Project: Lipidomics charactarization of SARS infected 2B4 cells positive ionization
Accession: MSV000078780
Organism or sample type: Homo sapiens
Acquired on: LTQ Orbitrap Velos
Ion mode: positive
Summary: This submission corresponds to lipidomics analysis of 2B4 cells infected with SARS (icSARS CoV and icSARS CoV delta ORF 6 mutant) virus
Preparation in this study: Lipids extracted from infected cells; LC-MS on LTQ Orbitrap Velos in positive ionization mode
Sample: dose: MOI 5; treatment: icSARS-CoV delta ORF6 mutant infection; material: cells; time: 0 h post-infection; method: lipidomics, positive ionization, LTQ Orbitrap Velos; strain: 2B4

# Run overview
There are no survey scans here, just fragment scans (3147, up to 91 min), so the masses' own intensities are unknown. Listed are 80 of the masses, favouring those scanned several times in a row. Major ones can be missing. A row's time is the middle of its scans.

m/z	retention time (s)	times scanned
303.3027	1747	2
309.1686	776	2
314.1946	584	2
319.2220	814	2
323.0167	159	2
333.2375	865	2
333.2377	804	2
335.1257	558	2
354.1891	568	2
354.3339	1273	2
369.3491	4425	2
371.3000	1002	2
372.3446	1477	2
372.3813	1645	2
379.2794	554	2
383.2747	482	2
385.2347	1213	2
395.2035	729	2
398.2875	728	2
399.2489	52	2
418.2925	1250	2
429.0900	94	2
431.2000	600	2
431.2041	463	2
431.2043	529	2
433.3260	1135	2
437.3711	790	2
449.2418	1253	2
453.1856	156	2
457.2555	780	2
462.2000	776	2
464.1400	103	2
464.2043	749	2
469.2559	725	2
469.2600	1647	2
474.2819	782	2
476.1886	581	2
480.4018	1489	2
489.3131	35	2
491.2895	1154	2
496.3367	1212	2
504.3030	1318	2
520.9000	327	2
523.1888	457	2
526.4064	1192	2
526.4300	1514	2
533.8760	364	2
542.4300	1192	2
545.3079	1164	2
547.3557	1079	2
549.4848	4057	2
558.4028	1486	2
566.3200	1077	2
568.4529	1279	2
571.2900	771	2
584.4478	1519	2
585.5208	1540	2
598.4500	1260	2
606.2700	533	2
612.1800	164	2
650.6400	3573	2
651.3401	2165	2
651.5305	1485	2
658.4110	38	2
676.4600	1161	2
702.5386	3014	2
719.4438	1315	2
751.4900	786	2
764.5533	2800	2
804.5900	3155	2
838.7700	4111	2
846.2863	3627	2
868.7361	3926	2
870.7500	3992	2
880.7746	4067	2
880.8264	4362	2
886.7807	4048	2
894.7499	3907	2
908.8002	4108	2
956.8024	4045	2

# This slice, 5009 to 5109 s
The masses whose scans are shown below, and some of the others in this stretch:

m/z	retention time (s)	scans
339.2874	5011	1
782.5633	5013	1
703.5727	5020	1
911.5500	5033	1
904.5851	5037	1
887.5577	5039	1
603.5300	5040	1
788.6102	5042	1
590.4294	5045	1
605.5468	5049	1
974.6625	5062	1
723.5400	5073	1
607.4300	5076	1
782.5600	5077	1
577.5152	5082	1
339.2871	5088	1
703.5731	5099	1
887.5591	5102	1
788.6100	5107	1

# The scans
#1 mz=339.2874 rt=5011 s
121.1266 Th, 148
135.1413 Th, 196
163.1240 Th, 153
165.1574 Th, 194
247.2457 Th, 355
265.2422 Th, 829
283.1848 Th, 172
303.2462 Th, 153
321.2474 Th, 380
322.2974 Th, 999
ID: Composition C21H39O3+; not identified further. This scan alone may not settle the call. Some main peaks are unassigned, so the spectrum may be mixed.

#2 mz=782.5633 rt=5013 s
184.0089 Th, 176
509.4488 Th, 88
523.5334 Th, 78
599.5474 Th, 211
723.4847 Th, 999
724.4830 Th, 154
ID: Tentative composition C42H82NNaO8P+.

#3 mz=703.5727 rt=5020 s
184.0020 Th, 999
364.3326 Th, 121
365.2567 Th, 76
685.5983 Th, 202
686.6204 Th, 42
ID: Ranked ion formulas (unconfirmed): C39H80N2O6P+ 0.16; C46H75N2O3+ 0.10.

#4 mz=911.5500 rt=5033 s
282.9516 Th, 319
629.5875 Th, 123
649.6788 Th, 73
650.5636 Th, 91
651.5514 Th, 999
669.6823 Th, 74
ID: Tentatively the lipid PI 40:7 (C49H81O13P, [M+H]+). What was isolated is the M+2 isotope of that ion.

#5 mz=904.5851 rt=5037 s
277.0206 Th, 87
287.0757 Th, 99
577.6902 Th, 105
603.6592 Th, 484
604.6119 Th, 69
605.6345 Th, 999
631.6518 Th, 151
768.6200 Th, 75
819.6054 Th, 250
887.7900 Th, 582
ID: Tentative composition C47H87NO13P+.

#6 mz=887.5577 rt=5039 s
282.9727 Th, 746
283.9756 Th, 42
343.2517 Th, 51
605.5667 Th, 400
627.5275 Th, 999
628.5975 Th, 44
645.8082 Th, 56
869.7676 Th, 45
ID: Tentative composition C47H84O13P+. This scan alone may not settle the call.

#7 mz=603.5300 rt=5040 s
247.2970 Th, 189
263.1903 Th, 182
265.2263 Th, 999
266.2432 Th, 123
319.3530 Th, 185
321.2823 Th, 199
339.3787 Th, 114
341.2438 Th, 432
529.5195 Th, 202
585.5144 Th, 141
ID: Tentative composition C39H71O4+. This scan alone may not settle the call. Some main peaks are unassigned, so the spectrum may be mixed.

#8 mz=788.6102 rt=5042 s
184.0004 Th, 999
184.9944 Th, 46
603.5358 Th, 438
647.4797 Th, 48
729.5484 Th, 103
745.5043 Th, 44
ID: Tentatively the lipid PC 36:1 (C44H86NO8P, [M+H]+). This scan alone may not settle the call.
Peaks:
603.5358: C42H69NO+•
184.0004: C3H7NO6P+

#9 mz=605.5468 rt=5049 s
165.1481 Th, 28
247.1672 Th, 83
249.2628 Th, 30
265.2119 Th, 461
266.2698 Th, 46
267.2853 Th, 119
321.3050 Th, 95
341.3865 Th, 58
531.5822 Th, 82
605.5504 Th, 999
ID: Tentative composition C39H73O4+. This scan alone may not settle the call.

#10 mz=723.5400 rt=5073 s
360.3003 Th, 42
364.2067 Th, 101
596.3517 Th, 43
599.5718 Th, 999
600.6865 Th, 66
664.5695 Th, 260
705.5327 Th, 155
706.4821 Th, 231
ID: Tentative composition C41H76N2O6P+.

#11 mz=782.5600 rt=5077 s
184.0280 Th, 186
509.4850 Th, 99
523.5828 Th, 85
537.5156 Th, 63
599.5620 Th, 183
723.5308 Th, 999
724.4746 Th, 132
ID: Likely the lipid PC 34:1 (C42H82NO8P, [M+Na]+). This scan alone may not settle the call.
Peaks:
723.5308: C42H76O7P+

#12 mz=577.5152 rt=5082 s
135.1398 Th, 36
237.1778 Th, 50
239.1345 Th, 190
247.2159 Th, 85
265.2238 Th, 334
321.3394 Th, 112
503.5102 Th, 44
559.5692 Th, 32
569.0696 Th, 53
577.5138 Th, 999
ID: Composition C37H69O4+; not identified further. This scan alone may not settle the call.

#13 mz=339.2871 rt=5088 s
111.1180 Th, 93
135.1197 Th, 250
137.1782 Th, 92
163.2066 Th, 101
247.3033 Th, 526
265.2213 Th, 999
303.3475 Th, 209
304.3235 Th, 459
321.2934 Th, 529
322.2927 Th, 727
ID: Composition C21H39O3+; not identified further. This scan alone may not settle the call. Some main peaks are unassigned, so the spectrum may be mixed.

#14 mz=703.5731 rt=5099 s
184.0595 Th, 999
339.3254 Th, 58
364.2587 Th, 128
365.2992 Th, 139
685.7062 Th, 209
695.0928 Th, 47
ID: Ranked ion formulas (unconfirmed): C39H80N2O6P+ 0.11.

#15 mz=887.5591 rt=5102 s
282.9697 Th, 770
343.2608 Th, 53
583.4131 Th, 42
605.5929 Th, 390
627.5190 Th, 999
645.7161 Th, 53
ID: Tentatively the lipid PI 38:4 (C47H83O13P, [M+H]+). This scan alone may not settle the call.
Peaks:
627.5190: C37H71O7+
343.2608: C23H35O2+

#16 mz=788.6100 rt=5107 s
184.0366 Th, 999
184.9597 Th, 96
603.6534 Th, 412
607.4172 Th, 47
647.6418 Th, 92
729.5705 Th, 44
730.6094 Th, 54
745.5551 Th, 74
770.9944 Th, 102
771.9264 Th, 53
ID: Tentative composition C44H87NO8P+. This scan alone may not settle the call.
Peaks:
730.6094: C42H85NO6P+
184.0366: C4H11NO5P+

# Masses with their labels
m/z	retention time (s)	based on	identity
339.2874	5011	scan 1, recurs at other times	probably C21H39O3+ (the spectrum may be mixed) (perhaps background, or a peak's tail)
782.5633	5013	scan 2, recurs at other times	tentatively C42H82NNaO8P+ (perhaps background, or a peak's tail)
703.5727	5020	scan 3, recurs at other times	not assigned (perhaps background, or a peak's tail)
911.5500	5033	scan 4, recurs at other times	perhaps an isotope peak of C49H82O13P+ (perhaps background, or a peak's tail)
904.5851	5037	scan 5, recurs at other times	tentatively C47H87NO13P+ (perhaps background, or a peak's tail)
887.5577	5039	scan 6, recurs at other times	tentatively C47H84O13P+ (perhaps background, or a peak's tail)
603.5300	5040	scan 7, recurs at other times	tentatively C39H71O4+ (the spectrum may be mixed) (perhaps background, or a peak's tail)
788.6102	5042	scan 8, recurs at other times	tentatively PC 36:1, C44H86NO8P [M+H]+ (perhaps background, or a peak's tail)
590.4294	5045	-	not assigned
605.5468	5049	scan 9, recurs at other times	tentatively C39H73O4+ (perhaps background, or a peak's tail)
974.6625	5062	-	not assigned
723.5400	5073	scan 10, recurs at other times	tentatively C41H76N2O6P+ (perhaps background, or a peak's tail)
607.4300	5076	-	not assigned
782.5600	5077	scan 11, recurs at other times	likely PC 34:1, C42H82NO8P [M+Na]+ (perhaps background, or a peak's tail)
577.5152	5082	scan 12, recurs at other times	probably C37H69O4+ (perhaps background, or a peak's tail)
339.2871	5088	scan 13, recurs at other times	probably C21H39O3+ (the spectrum may be mixed) (perhaps background, or a peak's tail)
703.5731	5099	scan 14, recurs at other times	not assigned (perhaps background, or a peak's tail)
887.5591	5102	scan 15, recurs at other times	tentatively PI 38:4, C47H83O13P [M+H]+ (perhaps background, or a peak's tail)
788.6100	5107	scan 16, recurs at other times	tentatively C44H87NO8P+ (perhaps background, or a peak's tail)